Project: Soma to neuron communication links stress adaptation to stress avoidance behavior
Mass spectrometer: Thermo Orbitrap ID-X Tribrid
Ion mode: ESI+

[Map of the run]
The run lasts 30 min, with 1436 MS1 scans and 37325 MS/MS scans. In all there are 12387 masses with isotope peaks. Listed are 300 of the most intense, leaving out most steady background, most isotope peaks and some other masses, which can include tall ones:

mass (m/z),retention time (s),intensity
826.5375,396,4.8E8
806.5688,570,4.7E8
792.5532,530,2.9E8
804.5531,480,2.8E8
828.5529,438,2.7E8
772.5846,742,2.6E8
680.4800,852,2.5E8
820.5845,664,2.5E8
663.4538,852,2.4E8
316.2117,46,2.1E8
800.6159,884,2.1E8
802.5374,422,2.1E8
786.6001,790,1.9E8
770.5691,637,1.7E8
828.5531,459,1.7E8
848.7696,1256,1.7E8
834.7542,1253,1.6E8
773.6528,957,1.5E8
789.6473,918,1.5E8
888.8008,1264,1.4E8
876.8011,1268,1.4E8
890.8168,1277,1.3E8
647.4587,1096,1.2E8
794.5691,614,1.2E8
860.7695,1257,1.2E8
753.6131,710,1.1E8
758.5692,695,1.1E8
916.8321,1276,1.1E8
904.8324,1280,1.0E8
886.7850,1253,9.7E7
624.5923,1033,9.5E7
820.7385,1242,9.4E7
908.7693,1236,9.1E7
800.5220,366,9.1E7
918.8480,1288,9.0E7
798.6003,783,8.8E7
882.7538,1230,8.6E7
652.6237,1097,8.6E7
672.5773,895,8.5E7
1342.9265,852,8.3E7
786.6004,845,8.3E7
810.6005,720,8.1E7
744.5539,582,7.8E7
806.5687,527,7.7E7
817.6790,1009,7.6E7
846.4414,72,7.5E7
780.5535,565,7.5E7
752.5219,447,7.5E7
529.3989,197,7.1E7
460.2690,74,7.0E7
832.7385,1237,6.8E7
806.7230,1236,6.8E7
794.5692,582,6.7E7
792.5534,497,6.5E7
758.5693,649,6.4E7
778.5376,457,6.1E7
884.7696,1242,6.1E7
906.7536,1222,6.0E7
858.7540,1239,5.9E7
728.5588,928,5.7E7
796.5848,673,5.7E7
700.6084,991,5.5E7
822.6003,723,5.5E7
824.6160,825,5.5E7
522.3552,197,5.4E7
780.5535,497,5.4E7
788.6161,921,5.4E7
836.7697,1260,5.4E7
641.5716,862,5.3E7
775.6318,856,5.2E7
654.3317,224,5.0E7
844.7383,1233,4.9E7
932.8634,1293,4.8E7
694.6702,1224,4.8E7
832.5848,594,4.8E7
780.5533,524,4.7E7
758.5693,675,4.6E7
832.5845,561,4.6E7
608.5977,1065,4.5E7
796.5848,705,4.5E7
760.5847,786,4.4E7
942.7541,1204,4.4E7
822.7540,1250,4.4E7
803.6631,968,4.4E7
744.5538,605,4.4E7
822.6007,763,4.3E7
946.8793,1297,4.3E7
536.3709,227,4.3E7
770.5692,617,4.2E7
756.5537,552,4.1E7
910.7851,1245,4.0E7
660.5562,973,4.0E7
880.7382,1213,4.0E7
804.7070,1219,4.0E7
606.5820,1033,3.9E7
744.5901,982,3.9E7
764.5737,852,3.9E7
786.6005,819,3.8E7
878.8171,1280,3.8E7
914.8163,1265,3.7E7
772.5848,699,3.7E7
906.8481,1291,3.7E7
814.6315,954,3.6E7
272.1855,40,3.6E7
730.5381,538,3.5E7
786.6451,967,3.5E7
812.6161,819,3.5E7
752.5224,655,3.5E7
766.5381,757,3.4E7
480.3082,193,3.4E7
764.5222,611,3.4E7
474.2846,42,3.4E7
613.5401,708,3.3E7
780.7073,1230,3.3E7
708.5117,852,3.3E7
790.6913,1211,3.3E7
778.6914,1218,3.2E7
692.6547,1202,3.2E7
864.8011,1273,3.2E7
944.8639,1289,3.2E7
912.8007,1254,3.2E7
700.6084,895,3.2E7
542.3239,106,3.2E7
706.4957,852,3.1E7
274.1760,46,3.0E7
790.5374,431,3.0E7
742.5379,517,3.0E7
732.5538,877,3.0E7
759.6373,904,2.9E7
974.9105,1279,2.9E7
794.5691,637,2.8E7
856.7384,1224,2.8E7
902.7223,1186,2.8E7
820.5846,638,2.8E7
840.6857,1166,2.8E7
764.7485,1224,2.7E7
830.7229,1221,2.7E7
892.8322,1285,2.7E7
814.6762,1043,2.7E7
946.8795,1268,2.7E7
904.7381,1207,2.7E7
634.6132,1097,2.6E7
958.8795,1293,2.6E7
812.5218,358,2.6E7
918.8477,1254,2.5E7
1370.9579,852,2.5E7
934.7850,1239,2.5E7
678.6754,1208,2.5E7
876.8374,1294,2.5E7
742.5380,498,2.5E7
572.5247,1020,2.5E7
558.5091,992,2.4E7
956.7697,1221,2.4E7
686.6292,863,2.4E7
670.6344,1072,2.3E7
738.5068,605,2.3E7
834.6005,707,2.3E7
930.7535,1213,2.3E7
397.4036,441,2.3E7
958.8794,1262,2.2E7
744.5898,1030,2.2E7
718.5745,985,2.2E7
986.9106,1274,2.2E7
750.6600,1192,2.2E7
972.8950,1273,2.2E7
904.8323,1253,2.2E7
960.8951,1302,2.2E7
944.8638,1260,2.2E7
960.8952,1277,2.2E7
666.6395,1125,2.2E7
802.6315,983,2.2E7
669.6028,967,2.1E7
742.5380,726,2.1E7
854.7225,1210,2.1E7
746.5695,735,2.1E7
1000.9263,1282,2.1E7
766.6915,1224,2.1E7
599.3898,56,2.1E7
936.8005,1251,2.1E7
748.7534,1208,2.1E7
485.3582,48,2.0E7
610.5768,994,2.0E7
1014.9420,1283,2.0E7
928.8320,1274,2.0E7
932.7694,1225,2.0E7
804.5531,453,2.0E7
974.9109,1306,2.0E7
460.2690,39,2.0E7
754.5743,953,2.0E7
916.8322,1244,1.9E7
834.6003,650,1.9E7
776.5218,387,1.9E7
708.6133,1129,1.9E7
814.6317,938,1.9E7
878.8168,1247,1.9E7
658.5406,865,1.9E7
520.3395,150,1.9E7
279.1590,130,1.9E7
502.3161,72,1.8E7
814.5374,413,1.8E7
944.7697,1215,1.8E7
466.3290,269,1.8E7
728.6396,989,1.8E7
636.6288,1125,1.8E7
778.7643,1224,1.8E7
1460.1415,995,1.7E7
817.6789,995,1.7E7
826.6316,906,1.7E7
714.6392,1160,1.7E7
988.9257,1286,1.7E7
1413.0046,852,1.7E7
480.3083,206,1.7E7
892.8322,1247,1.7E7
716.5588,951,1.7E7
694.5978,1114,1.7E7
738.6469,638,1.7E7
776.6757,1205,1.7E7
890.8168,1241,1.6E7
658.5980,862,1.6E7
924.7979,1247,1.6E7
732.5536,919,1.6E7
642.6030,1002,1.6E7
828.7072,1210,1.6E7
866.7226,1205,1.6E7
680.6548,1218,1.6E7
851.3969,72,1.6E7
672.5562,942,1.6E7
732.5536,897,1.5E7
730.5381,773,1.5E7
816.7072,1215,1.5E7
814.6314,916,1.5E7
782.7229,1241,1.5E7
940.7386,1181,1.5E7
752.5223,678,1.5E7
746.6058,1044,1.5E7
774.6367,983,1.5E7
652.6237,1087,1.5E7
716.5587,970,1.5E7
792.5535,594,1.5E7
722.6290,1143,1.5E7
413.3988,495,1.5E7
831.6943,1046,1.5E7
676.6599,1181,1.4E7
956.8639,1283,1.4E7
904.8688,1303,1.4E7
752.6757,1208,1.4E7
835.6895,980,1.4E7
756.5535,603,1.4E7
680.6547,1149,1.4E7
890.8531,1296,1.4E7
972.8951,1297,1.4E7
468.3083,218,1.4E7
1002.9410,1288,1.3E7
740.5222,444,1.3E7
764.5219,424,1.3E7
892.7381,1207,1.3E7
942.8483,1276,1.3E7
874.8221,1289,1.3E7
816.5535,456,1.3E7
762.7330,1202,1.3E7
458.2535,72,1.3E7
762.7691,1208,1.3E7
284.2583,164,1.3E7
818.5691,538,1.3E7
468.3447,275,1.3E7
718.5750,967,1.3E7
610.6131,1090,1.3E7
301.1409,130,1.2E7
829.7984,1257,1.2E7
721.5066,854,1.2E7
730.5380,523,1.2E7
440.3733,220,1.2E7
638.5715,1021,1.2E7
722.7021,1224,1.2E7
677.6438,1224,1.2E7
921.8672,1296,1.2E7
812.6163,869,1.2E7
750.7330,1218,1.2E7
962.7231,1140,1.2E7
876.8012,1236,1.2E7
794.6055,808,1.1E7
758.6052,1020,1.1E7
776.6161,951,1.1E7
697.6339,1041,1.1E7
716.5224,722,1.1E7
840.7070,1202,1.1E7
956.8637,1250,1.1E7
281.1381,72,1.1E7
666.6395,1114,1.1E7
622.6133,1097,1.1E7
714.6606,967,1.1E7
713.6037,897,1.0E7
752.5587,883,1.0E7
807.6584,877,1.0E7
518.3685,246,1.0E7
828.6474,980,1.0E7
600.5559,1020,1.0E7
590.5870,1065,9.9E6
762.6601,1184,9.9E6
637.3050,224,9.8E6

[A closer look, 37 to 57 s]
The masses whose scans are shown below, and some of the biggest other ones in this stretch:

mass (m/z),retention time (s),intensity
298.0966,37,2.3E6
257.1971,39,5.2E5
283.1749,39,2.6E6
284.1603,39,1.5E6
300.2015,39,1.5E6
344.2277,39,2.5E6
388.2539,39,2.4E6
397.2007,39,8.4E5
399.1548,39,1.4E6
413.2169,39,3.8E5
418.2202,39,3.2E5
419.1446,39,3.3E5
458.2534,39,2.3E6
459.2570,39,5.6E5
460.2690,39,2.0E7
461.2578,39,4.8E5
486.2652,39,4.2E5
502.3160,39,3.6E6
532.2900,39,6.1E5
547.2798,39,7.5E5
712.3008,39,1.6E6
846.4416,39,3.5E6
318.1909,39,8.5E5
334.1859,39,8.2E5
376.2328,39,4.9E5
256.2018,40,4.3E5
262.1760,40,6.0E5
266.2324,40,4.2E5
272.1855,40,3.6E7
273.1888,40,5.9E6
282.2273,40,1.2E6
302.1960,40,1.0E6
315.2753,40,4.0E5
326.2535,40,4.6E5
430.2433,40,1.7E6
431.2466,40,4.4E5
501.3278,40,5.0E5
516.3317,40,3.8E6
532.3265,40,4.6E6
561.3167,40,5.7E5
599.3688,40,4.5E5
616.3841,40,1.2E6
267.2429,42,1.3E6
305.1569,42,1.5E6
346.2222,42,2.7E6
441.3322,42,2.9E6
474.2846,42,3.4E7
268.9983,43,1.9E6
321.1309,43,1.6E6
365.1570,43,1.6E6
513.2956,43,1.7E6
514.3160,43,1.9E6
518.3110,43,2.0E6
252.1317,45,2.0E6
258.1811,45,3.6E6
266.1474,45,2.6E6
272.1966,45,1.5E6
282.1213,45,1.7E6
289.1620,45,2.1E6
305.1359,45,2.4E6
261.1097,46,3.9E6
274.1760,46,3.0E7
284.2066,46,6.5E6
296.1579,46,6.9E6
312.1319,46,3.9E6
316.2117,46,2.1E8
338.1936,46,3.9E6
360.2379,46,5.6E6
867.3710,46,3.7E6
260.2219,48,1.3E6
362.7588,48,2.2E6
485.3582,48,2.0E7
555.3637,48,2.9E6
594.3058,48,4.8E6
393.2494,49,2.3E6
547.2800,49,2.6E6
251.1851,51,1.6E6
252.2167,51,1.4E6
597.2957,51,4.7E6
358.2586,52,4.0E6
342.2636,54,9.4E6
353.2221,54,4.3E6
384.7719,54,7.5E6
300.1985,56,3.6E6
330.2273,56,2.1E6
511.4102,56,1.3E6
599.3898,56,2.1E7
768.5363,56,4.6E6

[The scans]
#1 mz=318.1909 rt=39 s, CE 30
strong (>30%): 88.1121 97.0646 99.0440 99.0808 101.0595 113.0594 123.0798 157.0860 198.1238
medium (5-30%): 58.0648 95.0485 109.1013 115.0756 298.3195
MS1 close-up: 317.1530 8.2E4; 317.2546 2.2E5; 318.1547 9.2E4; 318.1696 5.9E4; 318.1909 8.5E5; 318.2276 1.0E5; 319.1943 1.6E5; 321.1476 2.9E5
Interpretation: The ion is C15H28NO6+. This scan alone may not settle the call. Confidence 0.97.
Annotated peaks:
- 157.0860 = C8H13O3+
- 123.0798 = C8H11O+
- 115.0756 = C6H11O2+
- 113.0594 = C6H9O2+
- 109.1013 = C8H13+
- 101.0595 = C5H9O2+
- 99.0808 = C6H11O+
- 99.0440 = C5H7O2+
- 97.0646 = C6H9O+
- 95.0485 = C6H7O+

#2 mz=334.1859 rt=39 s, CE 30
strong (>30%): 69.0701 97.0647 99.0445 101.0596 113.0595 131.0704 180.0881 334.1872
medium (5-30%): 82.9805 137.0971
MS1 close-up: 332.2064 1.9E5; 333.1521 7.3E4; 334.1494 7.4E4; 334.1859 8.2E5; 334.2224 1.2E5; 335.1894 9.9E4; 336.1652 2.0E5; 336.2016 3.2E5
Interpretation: Ion formula probably C15H28NO7+. Confidence 0.65.
Annotated peaks:
- 334.1872 = C15H28NO7+ (precursor)
- 131.0704 = C6H11O3+
- 113.0595 = C6H9O2+
- 101.0596 = C5H9O2+
- 99.0445 = C5H7O2+
- 97.0647 = C6H9O+
- 69.0701 = C5H9+

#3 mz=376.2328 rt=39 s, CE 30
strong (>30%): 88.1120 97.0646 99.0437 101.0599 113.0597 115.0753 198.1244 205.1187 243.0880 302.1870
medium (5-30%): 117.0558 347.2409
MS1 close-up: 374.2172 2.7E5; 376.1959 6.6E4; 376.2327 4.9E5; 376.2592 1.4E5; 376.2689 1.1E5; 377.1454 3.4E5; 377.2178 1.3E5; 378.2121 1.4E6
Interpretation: Ion formula probably C18H34NO7+. This scan alone may not settle the call. Confidence 0.80.
Annotated peaks:
- 115.0753 = C6H11O2+
- 113.0597 = C6H9O2+
- 101.0599 = C5H9O2+
- 99.0437 = C5H7O2+
- 97.0646 = C6H9O+
- 88.1120 = C5H14N+

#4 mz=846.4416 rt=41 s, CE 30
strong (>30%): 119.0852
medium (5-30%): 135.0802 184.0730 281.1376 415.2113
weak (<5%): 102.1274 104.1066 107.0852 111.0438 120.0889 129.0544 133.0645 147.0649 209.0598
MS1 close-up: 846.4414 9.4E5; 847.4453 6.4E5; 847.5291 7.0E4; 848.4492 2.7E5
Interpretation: Ion formula probably C48H64NO12+. This ion alone may not settle the call. Confidence 0.61.
Annotated peaks:
- 415.2113 = C24H31O6+
- 281.1376 = C15H21O5+
- 135.0802 = C9H11O+
- 119.0852 = C9H11+

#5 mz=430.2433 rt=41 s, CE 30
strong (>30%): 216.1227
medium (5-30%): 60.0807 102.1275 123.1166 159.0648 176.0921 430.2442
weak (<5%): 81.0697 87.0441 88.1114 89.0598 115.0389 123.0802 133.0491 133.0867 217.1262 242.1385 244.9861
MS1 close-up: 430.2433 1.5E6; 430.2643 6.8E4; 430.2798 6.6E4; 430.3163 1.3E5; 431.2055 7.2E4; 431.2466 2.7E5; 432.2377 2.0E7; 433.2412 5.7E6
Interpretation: Likely COC(=O)CCC(=O)OCCN1C(C)(C)CC(OC(=O)CCC(=O)OC)CC1(C)C (C21H35NO8, [M+H]+). Confidence 0.75.
Annotated peaks:
- 430.2442 = C21H36NO8+ (precursor)
- 216.1227 = C10H18NO4+
- 176.0921 = C7H14NO4+
- 159.0648 = C7H11O4+ (piece *CCOC(=O)CCC(=O)OC)
- 123.1166 = C9H15+
- 102.1275 = C6H16N+
- 60.0807 = C3H10N+
Ranked candidates for C21H35NO8 [M+H]+:
- COC(=O)CCC(=O)OCCN1C(C)(C)CC(OC(=O)CCC(=O)OC)CC1(C)C 0.75
- something else 0.25

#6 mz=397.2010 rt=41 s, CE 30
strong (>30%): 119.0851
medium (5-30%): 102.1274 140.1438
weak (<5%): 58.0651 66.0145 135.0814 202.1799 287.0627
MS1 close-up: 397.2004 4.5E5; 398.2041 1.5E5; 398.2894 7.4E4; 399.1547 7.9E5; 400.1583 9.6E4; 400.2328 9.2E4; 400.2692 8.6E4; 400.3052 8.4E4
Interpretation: The ion is C24H29O5+. This scan alone may not settle the call. Confidence 0.94.
Annotated peaks:
- 119.0851 = C9H11+
Ranked candidates for C24H30O6 [M+H-H2O]+:
- Dimethyldibenzylidene sorbitol, Cc1ccc(C2OC3COC(c4ccc(C)c(C)c4)OC3C(C(O)CO)O2)cc1C 0.17
- Cc1ccc(C)c(C2OC3COC(c4cc(C)ccc4C)OC3C(C(O)CO)O2)c1 0.06
- something else 0.77

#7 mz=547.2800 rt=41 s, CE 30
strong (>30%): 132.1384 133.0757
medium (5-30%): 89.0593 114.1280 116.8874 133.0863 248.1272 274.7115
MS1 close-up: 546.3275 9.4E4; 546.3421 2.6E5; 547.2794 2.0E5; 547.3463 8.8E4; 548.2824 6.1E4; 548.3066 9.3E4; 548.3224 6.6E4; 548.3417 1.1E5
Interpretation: Small ions: 133.0757 C8H9N2+, 132.1384 C7H18NO+, 89.0593 C4H9O2+.

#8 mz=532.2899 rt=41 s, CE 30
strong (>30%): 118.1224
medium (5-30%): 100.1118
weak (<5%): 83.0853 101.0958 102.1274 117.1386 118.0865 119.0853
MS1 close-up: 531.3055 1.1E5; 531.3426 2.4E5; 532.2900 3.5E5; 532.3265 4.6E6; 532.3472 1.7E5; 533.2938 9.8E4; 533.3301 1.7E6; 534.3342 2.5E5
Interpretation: Tentative formulas, best first: C29H42NO8+, score 0.79. If C29H42NO8+: assigned product ions: 118.1224 C6H16NO+, 100.1118 C6H14N+. The spectrum may be mixed.

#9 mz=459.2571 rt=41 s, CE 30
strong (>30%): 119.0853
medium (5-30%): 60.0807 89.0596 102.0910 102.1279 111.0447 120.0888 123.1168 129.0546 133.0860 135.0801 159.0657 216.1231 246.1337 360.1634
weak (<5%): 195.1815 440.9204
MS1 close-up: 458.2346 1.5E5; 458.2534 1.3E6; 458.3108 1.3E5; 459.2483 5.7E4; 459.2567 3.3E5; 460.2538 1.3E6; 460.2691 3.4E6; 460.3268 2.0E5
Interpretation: Small ions: 135.0801 C9H11O+, 133.0860 C6H13O3+, 129.0546 C6H9O3+, 123.1168 C9H15+, 119.0853 C9H11+, 102.1279 C6H16N+, 102.0910 C5H12NO+, 89.0596 C4H9O2+, 60.0807 C3H10N+.

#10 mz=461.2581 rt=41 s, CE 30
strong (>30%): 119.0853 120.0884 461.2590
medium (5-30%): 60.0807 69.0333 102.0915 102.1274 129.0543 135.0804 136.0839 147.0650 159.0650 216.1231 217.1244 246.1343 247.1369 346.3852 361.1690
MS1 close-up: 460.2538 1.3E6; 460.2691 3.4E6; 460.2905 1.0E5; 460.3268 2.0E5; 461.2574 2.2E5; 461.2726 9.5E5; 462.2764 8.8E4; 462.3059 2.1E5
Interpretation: Small ions: 159.0650 C7H11O4+, 147.0650 C6H11O4+, 135.0804 C9H11O+, 129.0543 C6H9O3+, 119.0853 C9H11+, 102.1274 C6H16N+, 102.0915 C5H12NO+, 69.0333 C4H5O+, 60.0807 C3H10N+. The spectrum may be mixed.

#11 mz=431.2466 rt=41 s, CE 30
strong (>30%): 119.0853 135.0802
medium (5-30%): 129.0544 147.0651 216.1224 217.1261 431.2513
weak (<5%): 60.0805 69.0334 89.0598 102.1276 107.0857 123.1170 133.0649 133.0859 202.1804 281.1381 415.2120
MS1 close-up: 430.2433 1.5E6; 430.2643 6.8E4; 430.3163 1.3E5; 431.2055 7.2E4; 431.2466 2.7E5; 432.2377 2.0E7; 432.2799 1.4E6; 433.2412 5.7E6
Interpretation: The ion is C21H36NO8+. The selected precursor is its M+1 isotope peak. Confidence 0.95.

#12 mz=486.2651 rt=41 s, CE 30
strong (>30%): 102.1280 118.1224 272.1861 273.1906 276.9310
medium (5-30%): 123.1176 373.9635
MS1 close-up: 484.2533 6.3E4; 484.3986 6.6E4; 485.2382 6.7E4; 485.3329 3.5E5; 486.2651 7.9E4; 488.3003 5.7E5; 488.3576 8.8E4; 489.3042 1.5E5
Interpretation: Small ions: 118.1224 C6H16NO+, 102.1280 C6H16N+.

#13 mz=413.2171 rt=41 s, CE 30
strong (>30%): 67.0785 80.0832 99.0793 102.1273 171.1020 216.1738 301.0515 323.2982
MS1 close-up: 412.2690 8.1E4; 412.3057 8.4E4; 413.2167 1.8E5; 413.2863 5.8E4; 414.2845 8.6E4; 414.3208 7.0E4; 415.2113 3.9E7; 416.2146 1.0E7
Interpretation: The ion is C21H33O8+. This ion alone may not settle the call. Some main peaks are unassigned, so the spectrum may be mixed.

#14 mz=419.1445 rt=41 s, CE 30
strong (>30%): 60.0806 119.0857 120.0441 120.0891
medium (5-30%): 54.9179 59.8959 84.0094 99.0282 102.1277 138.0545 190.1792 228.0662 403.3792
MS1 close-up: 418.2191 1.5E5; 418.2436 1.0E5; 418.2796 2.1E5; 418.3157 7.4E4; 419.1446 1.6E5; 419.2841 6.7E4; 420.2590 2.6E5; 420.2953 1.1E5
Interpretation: Small ions: 138.0545 C7H8NO2+, 119.0857 C9H11+, 102.1277 C6H16N+, 60.0806 C3H10N+.

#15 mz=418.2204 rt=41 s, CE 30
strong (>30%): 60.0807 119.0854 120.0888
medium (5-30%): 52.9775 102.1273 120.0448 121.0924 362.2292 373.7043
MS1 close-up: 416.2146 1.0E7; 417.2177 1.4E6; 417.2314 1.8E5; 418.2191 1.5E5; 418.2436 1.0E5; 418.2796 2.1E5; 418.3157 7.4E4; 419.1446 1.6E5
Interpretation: Small ions: 119.0854 C9H11+, 102.1273 C6H16N+, 60.0807 C3H10N+. The spectrum may be mixed.

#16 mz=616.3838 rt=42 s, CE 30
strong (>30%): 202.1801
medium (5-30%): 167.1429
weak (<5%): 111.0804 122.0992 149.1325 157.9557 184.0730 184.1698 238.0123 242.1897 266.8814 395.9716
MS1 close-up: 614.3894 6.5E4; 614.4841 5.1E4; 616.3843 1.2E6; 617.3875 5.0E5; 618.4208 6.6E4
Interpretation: Tentative formulas, best first: C35H54NO8+, score 0.69. If C35H54NO8+: assigned ions: 202.1801 C11H24NO2+, 184.1698 C11H22NO+, 167.1429 C11H19O+.

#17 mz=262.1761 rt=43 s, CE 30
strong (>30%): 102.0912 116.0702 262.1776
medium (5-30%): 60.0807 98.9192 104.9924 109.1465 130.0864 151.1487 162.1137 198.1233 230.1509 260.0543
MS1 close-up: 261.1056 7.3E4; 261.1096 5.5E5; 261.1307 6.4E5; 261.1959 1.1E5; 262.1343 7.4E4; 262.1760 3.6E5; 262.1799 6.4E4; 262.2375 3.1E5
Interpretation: Small ions: 130.0864 C6H12NO2+, 116.0702 C5H10NO2+, 102.0912 C5H12NO+, 60.0807 C3H10N+. The spectrum may be mixed.

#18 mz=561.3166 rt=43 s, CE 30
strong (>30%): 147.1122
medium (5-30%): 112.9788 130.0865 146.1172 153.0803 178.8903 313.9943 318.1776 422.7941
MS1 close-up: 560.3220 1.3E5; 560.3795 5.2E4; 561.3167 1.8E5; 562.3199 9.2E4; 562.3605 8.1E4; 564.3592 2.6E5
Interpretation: Small ions: 147.1122 C6H15N2O2+, 146.1172 C7H16NO2+. Tentative formulas, best first: C30H45N2O8+, score 0.15.

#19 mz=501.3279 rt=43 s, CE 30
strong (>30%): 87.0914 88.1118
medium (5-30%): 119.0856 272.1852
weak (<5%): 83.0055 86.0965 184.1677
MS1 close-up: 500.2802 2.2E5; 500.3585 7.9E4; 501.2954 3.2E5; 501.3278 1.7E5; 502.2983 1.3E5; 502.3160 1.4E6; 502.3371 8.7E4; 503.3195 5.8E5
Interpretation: Small ions: 119.0856 C9H11+, 88.1118 C5H14N+, 87.0914 C4H11N2+. Tentative formulas, best first: C24H45N4O7+, score 0.21. The spectrum may be mixed.

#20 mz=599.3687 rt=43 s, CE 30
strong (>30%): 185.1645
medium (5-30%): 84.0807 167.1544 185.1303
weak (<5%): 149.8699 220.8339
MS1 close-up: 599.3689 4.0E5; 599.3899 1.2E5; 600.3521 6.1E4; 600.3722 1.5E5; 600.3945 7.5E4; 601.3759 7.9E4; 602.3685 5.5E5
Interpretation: Small ions: 167.1544 C10H19N2+, 84.0807 C5H10N+. Tentative formulas, best first: C34H51N2O7+, score 0.42.

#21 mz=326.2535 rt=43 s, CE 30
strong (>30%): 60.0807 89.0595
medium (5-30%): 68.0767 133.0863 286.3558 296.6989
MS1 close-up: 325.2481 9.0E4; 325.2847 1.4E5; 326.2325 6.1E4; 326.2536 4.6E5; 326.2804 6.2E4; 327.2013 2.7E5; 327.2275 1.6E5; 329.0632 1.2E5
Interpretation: Small ions: 89.0595 C4H9O2+, 60.0807 C3H10N+.

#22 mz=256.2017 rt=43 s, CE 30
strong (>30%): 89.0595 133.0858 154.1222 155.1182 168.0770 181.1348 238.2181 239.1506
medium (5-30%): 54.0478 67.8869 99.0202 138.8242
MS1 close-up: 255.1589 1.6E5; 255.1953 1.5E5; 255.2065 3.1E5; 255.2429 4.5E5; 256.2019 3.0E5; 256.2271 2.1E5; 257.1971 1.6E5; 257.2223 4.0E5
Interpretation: Small ions: 154.1222 C9H16NO+, 89.0595 C4H9O2+. The spectrum may be mixed.

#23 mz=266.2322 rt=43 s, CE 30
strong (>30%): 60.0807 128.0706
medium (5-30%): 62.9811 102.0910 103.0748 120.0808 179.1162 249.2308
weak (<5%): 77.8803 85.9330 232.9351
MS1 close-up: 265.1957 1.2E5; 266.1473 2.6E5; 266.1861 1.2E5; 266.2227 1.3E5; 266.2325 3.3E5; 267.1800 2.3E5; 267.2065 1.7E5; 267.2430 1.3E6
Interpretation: Small ions: 60.0807 C3H10N+. The spectrum may be mixed.

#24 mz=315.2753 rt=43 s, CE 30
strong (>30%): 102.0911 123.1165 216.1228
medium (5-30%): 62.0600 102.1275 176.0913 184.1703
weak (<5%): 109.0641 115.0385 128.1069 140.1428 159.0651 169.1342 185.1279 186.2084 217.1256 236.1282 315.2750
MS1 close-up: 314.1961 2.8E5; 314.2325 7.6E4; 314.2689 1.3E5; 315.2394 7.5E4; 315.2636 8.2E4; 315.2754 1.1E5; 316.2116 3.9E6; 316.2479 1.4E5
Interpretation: Small ions: 123.1165 C9H15+, 102.1275 C6H16N+, 102.0911 C5H12NO+, 62.0600 C2H8NO+. The spectrum may be mixed.

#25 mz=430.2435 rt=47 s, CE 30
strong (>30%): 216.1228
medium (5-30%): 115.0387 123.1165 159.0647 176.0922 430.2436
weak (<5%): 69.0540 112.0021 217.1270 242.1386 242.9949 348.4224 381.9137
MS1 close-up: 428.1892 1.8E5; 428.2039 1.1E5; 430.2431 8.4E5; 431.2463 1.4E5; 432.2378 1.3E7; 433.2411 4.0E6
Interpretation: Likely COC(=O)CCC(=O)OCCN1C(C)(C)CC(OC(=O)CCC(=O)OC)CC1(C)C (C21H35NO8, [M+H]+). Confidence 0.77.
Annotated peaks:
- 430.2436 = C21H36NO8+ (precursor)
- 242.1386 = C12H20NO4+
- 216.1228 = C10H18NO4+
- 176.0922 = C7H14NO4+
- 159.0647 = C7H11O4+ (piece *CCOC(=O)CCC(=O)OC)
- 123.1165 = C9H15+
- 115.0387 = C5H7O3+ (piece *C(=O)CCC(=O)OC)
Ranked candidates for C21H35NO8 [M+H]+:
- COC(=O)CCC(=O)OCCN1C(C)(C)CC(OC(=O)CCC(=O)OC)CC1(C)C 0.77
- something else 0.23

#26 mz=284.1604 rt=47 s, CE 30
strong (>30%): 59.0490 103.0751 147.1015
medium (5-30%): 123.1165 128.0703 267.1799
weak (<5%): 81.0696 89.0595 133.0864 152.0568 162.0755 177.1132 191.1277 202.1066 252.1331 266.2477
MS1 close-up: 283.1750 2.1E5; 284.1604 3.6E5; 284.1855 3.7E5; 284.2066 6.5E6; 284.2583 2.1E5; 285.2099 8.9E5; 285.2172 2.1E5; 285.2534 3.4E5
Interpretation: Small ions: 147.1015 C7H15O3+, 128.0703 C6H10NO2+, 123.1165 C9H15+, 103.0751 C5H11O2+, 59.0490 C3H7O+. The spectrum may be mixed.

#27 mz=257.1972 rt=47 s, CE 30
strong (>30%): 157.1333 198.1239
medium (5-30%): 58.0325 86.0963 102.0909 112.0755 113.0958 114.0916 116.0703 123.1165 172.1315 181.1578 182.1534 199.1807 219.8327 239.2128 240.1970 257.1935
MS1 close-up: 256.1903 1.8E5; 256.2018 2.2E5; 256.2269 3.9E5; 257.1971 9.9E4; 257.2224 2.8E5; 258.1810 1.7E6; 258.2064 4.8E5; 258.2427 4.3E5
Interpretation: The ion is C12H25N4O2+. This scan alone may not settle the call. Confidence 0.91. The spectrum may be mixed.
Annotated peaks:
- 199.1807 = C11H23N2O+
- 198.1239 = C9H16N3O2+
- 182.1534 = C11H20NO+
- 157.1333 = C8H17N2O+
- 123.1165 = C9H15+
- 116.0703 = C5H10NO2+
- 114.0916 = C6H12NO+
- 113.0958 = C7H13O+
- 112.0755 = C6H10NO+
- 102.0909 = C5H12NO+
- 86.0963 = C5H12N+

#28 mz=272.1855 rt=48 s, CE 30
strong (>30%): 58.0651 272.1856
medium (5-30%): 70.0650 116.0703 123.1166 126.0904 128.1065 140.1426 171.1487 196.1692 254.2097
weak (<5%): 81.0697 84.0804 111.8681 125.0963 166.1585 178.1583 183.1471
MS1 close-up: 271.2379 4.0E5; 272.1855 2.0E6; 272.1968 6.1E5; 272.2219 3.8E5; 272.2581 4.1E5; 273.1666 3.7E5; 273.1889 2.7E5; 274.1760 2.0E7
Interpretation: Ion formula probably C14H26NO4+. Confidence 0.80.
Annotated peaks:
- 272.1856 = C14H26NO4+ (precursor)
- 196.1692 = C12H22NO+
- 178.1583 = C12H20N+
- 166.1585 = C11H20N+
- 140.1426 = C9H18N+
- 128.1065 = C7H14NO+
- 126.0904 = C7H12NO+
- 125.0963 = C8H13O+
- 123.1166 = C9H15+
- 116.0703 = C5H10NO2+
- 84.0804 = C5H10N+
- 81.0697 = C6H9+
- 70.0650 = C4H8N+
- 58.0651 = C3H8N+
Ranked candidates for C14H25NO4 [M+H]+:
- CC1(C)CC(OC(=O)CCCC(=O)O)CC(C)(C)N1 0.17
- COC(=O)CCC(=O)OC1CC(C)(C)NC(C)(C)C1 0.05
- something else 0.78

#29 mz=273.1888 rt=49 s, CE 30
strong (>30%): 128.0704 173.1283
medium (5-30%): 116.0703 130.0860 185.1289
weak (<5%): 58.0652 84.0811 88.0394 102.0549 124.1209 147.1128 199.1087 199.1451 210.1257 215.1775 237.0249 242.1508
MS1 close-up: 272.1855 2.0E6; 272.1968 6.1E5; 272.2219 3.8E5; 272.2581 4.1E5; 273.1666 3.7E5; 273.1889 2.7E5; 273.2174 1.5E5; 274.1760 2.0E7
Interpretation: Ion formula probably C14H26NO4+. The selected precursor is its M+1 isotope peak. Confidence 0.78. The spectrum may be mixed.

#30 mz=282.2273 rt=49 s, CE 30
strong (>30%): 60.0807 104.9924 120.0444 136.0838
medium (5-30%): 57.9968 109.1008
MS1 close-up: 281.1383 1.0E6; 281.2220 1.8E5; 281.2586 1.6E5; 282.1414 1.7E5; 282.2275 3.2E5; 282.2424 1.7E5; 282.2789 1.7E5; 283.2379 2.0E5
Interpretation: Small ions: 60.0807 C3H10N+. The spectrum may be mixed.

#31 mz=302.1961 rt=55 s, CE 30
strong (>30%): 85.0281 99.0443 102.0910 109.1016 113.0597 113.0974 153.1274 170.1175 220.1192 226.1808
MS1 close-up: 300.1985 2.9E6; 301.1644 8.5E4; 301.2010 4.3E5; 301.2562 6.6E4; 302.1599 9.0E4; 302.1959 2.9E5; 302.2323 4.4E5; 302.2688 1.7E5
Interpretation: Ion formula probably C15H28NO5+. Confidence 0.64. The spectrum may be mixed.
Annotated peaks:
- 170.1175 = C9H16NO2+
- 153.1274 = C10H17O+
- 113.0597 = C6H9O2+
- 109.1016 = C8H13+
- 102.0910 = C5H12NO+
- 99.0443 = C5H7O2+
- 85.0281 = C4H5O2+

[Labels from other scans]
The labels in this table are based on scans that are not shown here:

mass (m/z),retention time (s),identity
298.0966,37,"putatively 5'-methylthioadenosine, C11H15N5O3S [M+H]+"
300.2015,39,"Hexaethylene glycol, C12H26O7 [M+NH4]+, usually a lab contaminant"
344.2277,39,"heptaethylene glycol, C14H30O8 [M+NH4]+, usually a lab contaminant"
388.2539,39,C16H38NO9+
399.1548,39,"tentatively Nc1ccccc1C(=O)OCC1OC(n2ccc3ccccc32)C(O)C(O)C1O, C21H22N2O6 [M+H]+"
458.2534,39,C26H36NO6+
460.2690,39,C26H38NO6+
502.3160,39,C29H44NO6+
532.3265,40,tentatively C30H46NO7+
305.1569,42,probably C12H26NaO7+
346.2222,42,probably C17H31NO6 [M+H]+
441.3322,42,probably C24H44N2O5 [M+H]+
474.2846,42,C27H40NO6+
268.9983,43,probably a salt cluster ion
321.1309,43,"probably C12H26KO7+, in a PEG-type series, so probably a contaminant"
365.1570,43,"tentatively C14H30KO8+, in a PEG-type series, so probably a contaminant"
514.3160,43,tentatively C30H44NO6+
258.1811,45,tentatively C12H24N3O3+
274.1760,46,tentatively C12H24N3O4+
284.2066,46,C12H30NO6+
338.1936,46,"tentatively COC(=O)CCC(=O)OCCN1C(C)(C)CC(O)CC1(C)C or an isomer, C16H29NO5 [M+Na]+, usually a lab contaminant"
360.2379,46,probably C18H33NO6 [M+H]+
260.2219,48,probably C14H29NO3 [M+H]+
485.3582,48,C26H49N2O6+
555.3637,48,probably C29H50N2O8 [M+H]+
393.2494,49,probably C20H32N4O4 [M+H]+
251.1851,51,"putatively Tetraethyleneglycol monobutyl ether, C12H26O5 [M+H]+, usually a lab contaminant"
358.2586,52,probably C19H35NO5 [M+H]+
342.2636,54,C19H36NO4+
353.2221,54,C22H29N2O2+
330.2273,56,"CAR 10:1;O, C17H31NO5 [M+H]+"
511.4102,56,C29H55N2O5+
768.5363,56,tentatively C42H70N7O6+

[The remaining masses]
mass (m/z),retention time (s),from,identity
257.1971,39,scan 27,probably C12H25N4O2+ (the spectrum may be mixed)
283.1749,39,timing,"probably [M+H]+ of the molecule that gives 300.2015 (Hexaethylene glycol), usually a lab contaminant"
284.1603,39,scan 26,unknown
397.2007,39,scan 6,probably C24H29O5+
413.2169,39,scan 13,probably C21H33O8+ (the spectrum may be mixed)
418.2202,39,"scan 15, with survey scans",probably an isotope peak of 416.2271
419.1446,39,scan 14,unknown
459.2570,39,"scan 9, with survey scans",probably an isotope peak of 458.2534
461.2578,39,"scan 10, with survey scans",probably an isotope peak of 458.2534
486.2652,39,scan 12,unknown
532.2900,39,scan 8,unknown
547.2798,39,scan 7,unknown
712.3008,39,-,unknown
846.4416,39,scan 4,tentatively C48H64NO12+
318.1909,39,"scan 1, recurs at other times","probably C15H28NO6+ (perhaps background, or a peak's tail)"
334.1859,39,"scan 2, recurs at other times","tentatively C15H28NO7+ (perhaps background, or a peak's tail)"
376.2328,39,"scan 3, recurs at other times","tentatively C18H34NO7+ (perhaps background, or a peak's tail)"
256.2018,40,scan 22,unknown
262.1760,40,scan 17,unknown
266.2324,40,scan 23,unknown
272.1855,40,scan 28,tentatively C14H26NO4+
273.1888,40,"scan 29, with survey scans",probably an isotope peak of 272.1855
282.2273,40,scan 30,unknown
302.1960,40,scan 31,tentatively C15H28NO5+ (the spectrum may be mixed)
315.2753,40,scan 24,unknown
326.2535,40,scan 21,unknown
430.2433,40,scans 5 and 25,"likely COC(=O)CCC(=O)OCCN1C(C)(C)CC(OC(=O)CCC(=O)OC)CC1(C)C, C21H35NO8 [M+H]+, usually a lab contaminant"
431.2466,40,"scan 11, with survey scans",probably an isotope peak of 430.2433
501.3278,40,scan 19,unknown
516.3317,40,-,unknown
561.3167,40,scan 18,unknown
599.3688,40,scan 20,unknown
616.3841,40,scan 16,unknown
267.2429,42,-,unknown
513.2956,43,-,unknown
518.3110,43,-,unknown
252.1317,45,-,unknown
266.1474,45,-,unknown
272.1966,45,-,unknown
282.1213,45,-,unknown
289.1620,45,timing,probably [M+Na]+ of the molecule that gives 284.2066 (C12H26O6)
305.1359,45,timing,probably [M+K]+ of the molecule that gives 284.2066 (C12H26O6)
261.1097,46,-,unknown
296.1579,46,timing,probably [M+Na]+ of the molecule that gives 274.1760 (tentatively C12H23N3O4)
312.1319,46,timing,probably [M+K]+ of the molecule that gives 274.1760 (tentatively C12H23N3O4)
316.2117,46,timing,"probably [M+H]+ of the molecule that gives 338.1936 (tentatively COC(=O)CCC(=O)OCCN1C(C)(C)CC(O)CC1(C)C or an isomer), usually a lab contaminant"
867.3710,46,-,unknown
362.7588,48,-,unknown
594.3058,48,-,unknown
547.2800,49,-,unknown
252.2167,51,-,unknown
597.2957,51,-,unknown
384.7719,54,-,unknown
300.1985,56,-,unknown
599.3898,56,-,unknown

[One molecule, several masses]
- At 39 s, 2 masses probably come from one molecule, Hexaethylene glycol (C12H26O7), usually a lab contaminant: 300.2015 [M+NH4]+ and 283.1749 [M+H]+.
- At 46 s, 2 masses probably come from one molecule, tentatively COC(=O)CCC(=O)OCCN1C(C)(C)CC(O)CC1(C)C or an isomer (C16H29NO5), usually a lab contaminant: 338.1936 [M+Na]+ and 316.2117 [M+H]+.
- At 46 s, 3 masses probably come from one molecule, C12H23N3O4: 274.1760 [M+H]+, 296.1579 [M+Na]+ and 312.1319 [M+K]+.
- At 46 s, 3 masses probably come from one molecule, C12H26O6: 284.2066 [M+NH4]+, 289.1620 [M+Na]+ and 305.1359 [M+K]+.